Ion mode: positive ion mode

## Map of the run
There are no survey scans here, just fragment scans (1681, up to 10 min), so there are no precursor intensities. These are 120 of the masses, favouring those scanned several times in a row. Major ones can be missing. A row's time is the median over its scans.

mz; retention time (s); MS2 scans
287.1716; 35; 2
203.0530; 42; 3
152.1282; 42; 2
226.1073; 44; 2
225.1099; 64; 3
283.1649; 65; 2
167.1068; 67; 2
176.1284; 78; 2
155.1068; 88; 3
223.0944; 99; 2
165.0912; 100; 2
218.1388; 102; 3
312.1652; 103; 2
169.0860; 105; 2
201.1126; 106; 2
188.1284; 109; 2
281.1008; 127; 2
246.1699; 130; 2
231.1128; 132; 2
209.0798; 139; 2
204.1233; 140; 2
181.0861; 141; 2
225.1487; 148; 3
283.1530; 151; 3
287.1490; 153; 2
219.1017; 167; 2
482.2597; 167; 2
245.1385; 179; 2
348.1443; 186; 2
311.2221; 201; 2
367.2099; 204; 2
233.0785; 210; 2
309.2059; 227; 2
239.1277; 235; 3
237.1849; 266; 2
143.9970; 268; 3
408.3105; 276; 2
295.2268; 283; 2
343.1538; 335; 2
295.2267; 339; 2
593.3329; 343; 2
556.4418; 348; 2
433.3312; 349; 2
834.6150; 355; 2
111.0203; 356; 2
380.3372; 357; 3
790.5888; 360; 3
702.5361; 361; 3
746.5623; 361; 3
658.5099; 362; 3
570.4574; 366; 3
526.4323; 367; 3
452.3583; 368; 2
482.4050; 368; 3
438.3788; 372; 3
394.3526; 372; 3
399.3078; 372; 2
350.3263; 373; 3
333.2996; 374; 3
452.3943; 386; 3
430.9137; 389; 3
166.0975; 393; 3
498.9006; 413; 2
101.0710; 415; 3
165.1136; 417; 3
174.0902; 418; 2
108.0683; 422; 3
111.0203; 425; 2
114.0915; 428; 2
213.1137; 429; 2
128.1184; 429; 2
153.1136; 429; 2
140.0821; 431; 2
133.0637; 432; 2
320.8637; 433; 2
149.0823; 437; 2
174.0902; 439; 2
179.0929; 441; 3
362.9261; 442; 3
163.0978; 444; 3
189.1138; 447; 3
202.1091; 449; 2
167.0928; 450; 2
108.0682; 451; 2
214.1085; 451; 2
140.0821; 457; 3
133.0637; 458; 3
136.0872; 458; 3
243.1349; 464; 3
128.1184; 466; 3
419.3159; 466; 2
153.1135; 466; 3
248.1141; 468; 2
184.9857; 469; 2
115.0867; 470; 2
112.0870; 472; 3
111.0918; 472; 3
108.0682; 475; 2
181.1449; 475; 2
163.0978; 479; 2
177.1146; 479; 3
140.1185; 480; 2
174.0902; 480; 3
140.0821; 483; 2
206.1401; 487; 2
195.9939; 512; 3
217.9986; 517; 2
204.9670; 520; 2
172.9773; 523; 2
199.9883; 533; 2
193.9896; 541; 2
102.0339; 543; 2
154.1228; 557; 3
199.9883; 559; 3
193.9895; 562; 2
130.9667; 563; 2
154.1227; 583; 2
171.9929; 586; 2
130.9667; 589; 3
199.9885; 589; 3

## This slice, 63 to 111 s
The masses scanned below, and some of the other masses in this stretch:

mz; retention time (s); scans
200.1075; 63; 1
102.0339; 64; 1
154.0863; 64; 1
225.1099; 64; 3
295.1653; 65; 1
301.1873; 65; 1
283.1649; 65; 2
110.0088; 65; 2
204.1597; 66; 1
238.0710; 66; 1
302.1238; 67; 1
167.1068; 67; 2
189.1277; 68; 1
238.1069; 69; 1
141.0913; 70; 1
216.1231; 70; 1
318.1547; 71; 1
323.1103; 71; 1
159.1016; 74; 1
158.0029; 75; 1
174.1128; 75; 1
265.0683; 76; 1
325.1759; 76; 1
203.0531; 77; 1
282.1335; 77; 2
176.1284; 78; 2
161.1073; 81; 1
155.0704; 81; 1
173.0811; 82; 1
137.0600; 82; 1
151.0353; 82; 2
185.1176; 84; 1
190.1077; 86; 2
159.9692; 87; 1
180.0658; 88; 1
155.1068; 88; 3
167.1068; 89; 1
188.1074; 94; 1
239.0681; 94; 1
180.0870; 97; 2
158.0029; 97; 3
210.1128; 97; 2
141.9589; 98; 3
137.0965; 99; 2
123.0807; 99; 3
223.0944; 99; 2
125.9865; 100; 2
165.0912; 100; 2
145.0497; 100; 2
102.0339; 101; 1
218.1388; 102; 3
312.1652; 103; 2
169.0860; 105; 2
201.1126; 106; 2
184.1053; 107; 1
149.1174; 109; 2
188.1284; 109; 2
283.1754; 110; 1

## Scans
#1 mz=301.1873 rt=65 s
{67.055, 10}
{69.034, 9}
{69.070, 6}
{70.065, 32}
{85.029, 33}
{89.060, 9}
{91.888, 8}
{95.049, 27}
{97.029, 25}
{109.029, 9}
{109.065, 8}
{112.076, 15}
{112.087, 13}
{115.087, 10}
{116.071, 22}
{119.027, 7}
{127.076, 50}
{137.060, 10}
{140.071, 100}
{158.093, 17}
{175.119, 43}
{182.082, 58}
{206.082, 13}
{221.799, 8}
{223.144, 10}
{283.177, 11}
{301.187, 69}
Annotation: Ion C13H25N4O4+, likely [M+H]+ of C13H24N4O4; structure open. Class: Carboxylic acids and derivatives.
Assigned peaks: 67.055: C5H7+; 69.034: C4H5O+; 69.070: C5H9+; 70.065: C4H8N+; 85.029: C4H5O2+; 89.060: C4H9O2+; 95.049: C6H7O+; 97.029: C5H5O2+; 109.029: C6H5O2+; 109.065: C7H9O+; 112.076: C6H10NO+; 112.087: C5H10N3+; 115.087: C5H11N2O+; 116.071: C5H10NO2+; 127.076: C7H11O2+; 137.060: C8H9O2+; 140.071: C7H10NO2+; 158.093: C6H12N3O2+; 175.119: C6H15N4O2+; 182.082: C9H12NO3+; 223.144: C12H19N2O2+; 283.177: C13H23N4O3+; 301.187: C13H25N4O4+ (precursor)

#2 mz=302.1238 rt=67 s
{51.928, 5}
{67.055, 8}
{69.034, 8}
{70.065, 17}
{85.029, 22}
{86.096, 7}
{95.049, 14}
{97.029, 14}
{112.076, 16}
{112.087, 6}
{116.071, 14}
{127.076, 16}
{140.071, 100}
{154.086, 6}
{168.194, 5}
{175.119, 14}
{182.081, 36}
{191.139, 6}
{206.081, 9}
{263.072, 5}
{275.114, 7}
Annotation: Ion C13H20NO7+, likely [M+H]+ of C13H19NO7; structure open.
Assigned peaks: 67.055: C5H7+; 69.034: C4H5O+; 70.065: C4H8N+; 85.029: C4H5O2+; 86.096: C5H12N+; 95.049: C6H7O+; 97.029: C5H5O2+; 112.076: C6H10NO+; 116.071: C5H10NO2+; 127.076: C7H11O2+; 140.071: C7H10NO2+; 154.086: C8H12NO2+; 182.081: C9H12NO3+; 206.081: C11H12NO3+
Candidates for C13H19NO7 [M+H]+, with the chance of each: CCC1=C(C)C(=O)N(C2OC(CO)C(O)C(O)C2O)C1=O 0.39; not listed 0.61

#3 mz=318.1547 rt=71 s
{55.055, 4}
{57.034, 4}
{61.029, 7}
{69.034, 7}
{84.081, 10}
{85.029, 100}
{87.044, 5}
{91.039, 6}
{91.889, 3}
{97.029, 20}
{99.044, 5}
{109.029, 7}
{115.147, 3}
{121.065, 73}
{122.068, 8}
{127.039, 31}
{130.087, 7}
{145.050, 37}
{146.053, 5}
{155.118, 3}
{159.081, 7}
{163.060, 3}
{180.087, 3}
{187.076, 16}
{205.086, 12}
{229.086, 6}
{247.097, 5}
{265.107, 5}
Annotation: [M+NH4]+ of C14H20O7; a weak lead is Salidroside, OCC1OC(OCCc2ccc(O)cc2)C(O)C(O)C1O or something close to it. Class: Organooxygen compounds.
Assigned peaks: 55.055: C4H7+; 57.034: C3H5O+; 61.029: C2H5O2+; 69.034: C4H5O+; 85.029: C4H5O2+; 87.044: C4H7O2+; 91.039: C3H7O3+; 97.029: C5H5O2+; 99.044: C5H7O2+; 109.029: C6H5O2+; 121.065: C8H9O+; 127.039: C6H7O3+; 145.050: C6H9O4+; 159.081: C11H11O+; 187.076: C12H11O2+; 205.086: C12H13O3+; 229.086: C14H13O3+; 247.097: C14H15O4+; 265.107: C14H17O5+

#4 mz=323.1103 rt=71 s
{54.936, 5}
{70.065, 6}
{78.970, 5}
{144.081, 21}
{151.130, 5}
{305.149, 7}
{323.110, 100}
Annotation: Comes out with scan 3, and the two masses fit one molecule, C14H20O7, as [M+NH4]+ there and [M+Na]+ here. Without that clue: By mass alone: 144.081 C10H10N+, 70.065 C4H8N+. Often a marker: 70.065 (proline immonium); isomers are possible.

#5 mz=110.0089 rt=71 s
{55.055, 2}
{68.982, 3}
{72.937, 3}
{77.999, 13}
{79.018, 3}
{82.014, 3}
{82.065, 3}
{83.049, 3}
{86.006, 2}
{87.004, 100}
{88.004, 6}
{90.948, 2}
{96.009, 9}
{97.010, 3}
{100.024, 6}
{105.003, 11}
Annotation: Reads as magnesium adduct ion (MgC3H4NO2+).

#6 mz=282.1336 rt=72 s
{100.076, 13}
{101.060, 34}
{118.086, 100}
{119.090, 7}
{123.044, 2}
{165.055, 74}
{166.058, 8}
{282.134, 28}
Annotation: Ion formula probably C14H20NO5+.
Assigned peaks: 100.076: C5H10NO+; 101.060: C5H9O2+; 118.086: C5H12NO2+; 165.055: C9H9O3+; 282.134: C14H20NO5+ (precursor)

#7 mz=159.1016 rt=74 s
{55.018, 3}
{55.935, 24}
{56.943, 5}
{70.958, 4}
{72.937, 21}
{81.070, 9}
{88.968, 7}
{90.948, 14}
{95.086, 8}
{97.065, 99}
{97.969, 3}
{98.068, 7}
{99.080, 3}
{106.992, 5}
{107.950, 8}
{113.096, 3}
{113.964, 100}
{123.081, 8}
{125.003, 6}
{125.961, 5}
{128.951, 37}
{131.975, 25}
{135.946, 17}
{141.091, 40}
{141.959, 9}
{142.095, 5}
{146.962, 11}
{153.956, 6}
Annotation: Ion C8H15O3+, likely [M+H]+ of C8H14O3; structure open. Some main peaks are unassigned, so the spectrum may be mixed.

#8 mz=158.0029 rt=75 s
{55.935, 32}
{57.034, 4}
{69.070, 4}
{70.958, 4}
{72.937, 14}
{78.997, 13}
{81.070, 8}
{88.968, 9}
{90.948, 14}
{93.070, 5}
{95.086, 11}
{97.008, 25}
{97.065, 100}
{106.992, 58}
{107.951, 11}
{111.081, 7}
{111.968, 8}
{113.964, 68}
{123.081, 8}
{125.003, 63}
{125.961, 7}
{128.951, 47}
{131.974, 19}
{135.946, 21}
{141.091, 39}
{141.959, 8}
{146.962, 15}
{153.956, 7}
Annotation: Reads as iron adduct ion (FeC5H10O2+).

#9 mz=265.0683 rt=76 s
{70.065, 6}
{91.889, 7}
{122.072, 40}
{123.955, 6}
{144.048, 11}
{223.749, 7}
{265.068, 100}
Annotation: By mass alone: 122.072 C6H8N3+, 70.065 C4H8N+. Often a marker: 70.065 (proline immonium); isomers are possible.

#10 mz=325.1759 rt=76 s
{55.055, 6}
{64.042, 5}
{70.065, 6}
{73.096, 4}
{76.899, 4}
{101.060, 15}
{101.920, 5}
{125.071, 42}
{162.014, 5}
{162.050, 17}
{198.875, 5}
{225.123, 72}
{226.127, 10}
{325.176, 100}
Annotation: Ion C16H25N2O5+, likely [M+H]+ of C16H24N2O5; structure open. This scan alone may not settle the call.
Assigned peaks: 55.055: C4H7+; 70.065: C4H8N+; 101.060: C5H9O2+; 125.071: C6H9N2O+; 225.123: C11H17N2O3+; 325.176: C16H25N2O5+ (precursor)

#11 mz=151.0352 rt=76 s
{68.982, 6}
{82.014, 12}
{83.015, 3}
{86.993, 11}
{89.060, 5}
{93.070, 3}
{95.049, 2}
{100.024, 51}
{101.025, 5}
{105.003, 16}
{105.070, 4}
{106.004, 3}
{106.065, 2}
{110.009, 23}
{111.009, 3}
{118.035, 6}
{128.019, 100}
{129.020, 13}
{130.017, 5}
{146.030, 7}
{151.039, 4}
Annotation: Reads as magnesium adduct ion (MgC5H7N2O2+).

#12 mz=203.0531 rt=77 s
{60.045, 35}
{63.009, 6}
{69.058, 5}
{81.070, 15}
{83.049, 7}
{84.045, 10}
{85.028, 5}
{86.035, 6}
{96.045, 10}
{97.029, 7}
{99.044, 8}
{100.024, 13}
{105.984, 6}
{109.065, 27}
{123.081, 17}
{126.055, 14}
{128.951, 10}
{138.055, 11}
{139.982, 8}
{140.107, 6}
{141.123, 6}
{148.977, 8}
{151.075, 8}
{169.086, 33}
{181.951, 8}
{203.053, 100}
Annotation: Ion formula probably C6H12NaO6+. The call may need more than this one scan. Some main peaks are unassigned, so the spectrum may be mixed.

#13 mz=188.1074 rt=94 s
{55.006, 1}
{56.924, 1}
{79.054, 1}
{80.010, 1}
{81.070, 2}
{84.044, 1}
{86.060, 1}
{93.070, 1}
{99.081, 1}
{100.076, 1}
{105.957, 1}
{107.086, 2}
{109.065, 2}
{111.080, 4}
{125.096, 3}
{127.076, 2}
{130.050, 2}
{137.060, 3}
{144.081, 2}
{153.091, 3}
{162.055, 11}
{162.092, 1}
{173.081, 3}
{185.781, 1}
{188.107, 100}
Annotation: Ion formula probably C12H14NO+. This scan alone may not settle the call.

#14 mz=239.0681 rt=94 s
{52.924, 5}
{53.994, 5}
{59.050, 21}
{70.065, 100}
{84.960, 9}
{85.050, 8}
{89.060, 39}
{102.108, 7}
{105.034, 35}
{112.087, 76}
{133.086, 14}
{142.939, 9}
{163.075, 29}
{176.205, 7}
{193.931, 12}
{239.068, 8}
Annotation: By mass alone: 133.086 C6H13O3+, 112.087 C5H10N3+, 89.060 C4H9O2+, 70.065 C4H8N+, 59.050 C3H7O+. Often a marker: 89.060 (polyethylene glycol unit), 70.065 (proline immonium); isomers are possible.

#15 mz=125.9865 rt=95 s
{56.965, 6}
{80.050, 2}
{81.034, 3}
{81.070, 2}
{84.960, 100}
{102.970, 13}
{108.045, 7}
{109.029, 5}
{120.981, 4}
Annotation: Reads as calcium adduct ion (CaC3H4NO2+).

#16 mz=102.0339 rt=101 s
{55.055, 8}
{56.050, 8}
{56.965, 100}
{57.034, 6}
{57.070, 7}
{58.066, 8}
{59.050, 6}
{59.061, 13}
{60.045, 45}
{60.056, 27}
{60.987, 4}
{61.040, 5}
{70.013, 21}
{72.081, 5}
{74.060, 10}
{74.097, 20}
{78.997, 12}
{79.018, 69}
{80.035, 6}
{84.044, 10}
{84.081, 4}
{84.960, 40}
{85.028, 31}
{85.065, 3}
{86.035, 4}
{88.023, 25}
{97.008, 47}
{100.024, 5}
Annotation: Unassigned.

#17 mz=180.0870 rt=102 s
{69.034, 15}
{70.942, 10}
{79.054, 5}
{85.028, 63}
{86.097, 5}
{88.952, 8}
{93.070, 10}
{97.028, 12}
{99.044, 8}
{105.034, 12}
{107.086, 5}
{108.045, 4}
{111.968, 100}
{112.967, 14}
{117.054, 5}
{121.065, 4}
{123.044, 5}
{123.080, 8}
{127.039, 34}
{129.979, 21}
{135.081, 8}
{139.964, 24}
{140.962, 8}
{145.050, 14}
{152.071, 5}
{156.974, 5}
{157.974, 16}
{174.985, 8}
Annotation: Ion C6H14NO5+, likely [M+NH4]+ of C6H10O5; structure open. Some main peaks are unassigned, so the spectrum may be mixed.

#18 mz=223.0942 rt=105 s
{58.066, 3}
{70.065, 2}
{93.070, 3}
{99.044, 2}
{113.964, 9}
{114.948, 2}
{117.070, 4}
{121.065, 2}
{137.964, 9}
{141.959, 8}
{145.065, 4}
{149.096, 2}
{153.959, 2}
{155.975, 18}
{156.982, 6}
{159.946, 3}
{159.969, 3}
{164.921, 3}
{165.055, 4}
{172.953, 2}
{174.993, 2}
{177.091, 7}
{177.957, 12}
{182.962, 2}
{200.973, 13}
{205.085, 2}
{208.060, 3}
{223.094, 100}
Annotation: By mass alone: 99.044 C5H7O2+, 93.070 C7H9+, 70.065 C4H8N+, 58.066 C3H8N+.

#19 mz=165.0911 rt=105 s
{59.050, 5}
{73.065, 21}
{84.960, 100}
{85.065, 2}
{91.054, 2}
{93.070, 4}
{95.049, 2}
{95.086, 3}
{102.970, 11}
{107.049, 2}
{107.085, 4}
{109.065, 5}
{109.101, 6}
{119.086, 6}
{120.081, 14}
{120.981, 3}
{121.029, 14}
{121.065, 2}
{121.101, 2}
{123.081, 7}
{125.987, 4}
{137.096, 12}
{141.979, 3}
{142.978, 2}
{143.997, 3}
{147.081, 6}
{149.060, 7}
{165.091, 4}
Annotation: Precursor loses CO to 137.096. By mass alone: 137.096 C9H13O+, 123.081 C8H11O+, 120.081 C8H10N+, 119.086 C9H11+, 109.101 C8H13+, 73.065 C4H9O+.

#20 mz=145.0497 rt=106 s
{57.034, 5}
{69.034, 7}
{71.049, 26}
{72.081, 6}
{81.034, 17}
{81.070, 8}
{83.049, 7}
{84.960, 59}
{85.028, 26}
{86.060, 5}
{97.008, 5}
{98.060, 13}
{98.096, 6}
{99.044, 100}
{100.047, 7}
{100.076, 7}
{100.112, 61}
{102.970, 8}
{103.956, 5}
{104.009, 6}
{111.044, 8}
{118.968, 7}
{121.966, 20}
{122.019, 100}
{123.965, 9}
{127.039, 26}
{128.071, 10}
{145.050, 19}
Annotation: The ion is C6H9O4+. Some main peaks are unassigned, so the spectrum may be mixed.

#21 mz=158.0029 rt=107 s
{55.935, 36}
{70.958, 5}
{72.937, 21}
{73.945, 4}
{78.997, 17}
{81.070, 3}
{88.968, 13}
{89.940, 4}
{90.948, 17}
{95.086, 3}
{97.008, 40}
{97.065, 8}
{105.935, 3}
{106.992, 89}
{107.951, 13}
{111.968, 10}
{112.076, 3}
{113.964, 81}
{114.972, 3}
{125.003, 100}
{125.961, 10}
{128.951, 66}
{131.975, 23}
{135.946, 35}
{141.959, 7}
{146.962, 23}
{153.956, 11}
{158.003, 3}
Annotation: Reads as iron adduct ion (FeC5H10O2+).

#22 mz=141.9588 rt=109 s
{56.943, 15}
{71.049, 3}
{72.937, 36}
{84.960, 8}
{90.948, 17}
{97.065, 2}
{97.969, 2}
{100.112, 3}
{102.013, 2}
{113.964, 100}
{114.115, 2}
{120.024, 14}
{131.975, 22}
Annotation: Likely inorganic or metal-containing ion.

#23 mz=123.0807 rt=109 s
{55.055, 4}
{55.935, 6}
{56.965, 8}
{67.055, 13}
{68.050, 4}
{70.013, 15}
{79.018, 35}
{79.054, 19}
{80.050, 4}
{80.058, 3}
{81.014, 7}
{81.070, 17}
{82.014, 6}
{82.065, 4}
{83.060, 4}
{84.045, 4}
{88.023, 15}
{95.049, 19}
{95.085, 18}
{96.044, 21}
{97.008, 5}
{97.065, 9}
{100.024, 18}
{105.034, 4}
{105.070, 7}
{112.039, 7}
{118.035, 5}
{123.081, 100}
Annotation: Ion C8H11O+, likely [M+H]+ of C8H10O; structure open.

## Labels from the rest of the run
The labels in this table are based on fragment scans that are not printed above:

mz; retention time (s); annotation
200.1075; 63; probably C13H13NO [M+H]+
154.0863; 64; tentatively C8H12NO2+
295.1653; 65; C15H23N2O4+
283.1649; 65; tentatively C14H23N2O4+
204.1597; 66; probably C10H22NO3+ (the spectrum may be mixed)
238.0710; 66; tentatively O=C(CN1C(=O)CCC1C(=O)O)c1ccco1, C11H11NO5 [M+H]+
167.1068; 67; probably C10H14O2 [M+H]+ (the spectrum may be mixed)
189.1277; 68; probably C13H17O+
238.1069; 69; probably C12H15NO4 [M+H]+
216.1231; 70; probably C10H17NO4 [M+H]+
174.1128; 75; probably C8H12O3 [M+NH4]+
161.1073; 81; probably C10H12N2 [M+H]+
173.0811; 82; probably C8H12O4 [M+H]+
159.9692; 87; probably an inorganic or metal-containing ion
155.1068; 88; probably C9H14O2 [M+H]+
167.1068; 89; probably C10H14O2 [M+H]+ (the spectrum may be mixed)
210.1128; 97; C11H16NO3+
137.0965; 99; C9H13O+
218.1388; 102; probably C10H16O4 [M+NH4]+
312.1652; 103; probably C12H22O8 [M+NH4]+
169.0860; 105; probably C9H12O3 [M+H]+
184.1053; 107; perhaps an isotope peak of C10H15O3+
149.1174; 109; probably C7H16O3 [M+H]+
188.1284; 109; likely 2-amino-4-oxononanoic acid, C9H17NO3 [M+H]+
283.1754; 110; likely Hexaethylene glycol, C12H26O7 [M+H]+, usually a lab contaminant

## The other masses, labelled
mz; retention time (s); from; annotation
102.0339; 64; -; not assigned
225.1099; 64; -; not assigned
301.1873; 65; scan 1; probably C13H24N4O4 [M+H]+
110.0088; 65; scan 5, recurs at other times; probably a magnesium adduct ion (perhaps background, or a peak's tail)
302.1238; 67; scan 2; probably C13H19NO7 [M+H]+
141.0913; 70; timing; probably [M+H-H2O]+ of the molecule that gives 159.1016 (C8H14O3)
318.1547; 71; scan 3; tentatively Salidroside or an isomer, C14H20O7 [M+NH4]+
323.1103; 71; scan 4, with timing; probably [M+Na]+ of the molecule that gives 318.1547 (tentatively Salidroside or an isomer)
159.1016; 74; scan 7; probably C8H14O3 [M+H]+ (the spectrum may be mixed)
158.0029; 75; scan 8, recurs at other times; probably an iron adduct ion (perhaps background, or a peak's tail)
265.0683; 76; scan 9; not assigned
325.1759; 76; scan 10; probably C16H24N2O5 [M+H]+
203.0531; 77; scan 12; tentatively C6H12NaO6+ (the spectrum may be mixed)
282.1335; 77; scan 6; tentatively C14H20NO5+
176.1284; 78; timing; probably [M+NH4]+ of the molecule that gives 159.1016 (C8H14O3)
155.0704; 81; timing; probably [M+H-H2O]+ of the molecule that gives 173.0811 (C8H12O4)
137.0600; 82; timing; probably [M+H-2H2O]+ of the molecule that gives 173.0811 (C8H12O4)
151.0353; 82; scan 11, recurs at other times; probably a magnesium adduct ion (perhaps background, or a peak's tail)
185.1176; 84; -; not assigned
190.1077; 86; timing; probably [M+NH4]+ of the molecule that gives 173.0811 (C8H12O4)
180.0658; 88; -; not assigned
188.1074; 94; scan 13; tentatively C12H14NO+
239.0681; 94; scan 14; not assigned
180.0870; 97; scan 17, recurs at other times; probably C6H10O5 [M+NH4]+ (the spectrum may be mixed) (perhaps background, or a peak's tail)
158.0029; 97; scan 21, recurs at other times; probably an iron adduct ion (perhaps background, or a peak's tail)
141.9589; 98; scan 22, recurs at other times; probably an inorganic or metal-containing ion (perhaps background, or a peak's tail)
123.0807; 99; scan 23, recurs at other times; probably C8H10O [M+H]+ (perhaps background, or a peak's tail)
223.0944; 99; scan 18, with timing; probably [M+Na]+ of the molecule that gives 218.1388 (C10H16O4)
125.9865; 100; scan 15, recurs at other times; probably a calcium adduct ion (perhaps background, or a peak's tail)
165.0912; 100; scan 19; not assigned
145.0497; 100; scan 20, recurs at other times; probably C6H9O4+ (the spectrum may be mixed) (perhaps background, or a peak's tail)
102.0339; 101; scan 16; not assigned
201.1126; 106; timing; probably [M+H]+ of the molecule that gives 218.1388 (C10H16O4)

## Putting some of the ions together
- At 71 s, 2 masses probably come from one molecule, tentatively Salidroside or an isomer (C14H20O7): 318.1547 [M+NH4]+ and 323.1103 [M+Na]+.
- At 74 s, 3 masses probably come from one molecule, C8H14O3: 159.1016 [M+H]+, 176.1284 [M+NH4]+ and 141.0913 [M+H-H2O]+.
- At 82 s, 4 masses probably come from one molecule, C8H12O4: 173.0811 [M+H]+, 190.1077 [M+NH4]+, 155.0704 [M+H-H2O]+ and 137.0600 [M+H-2H2O]+.
- At 102 s, 3 masses probably come from one molecule, C10H16O4: 218.1388 [M+NH4]+, 201.1126 [M+H]+ and 223.0944 [M+Na]+.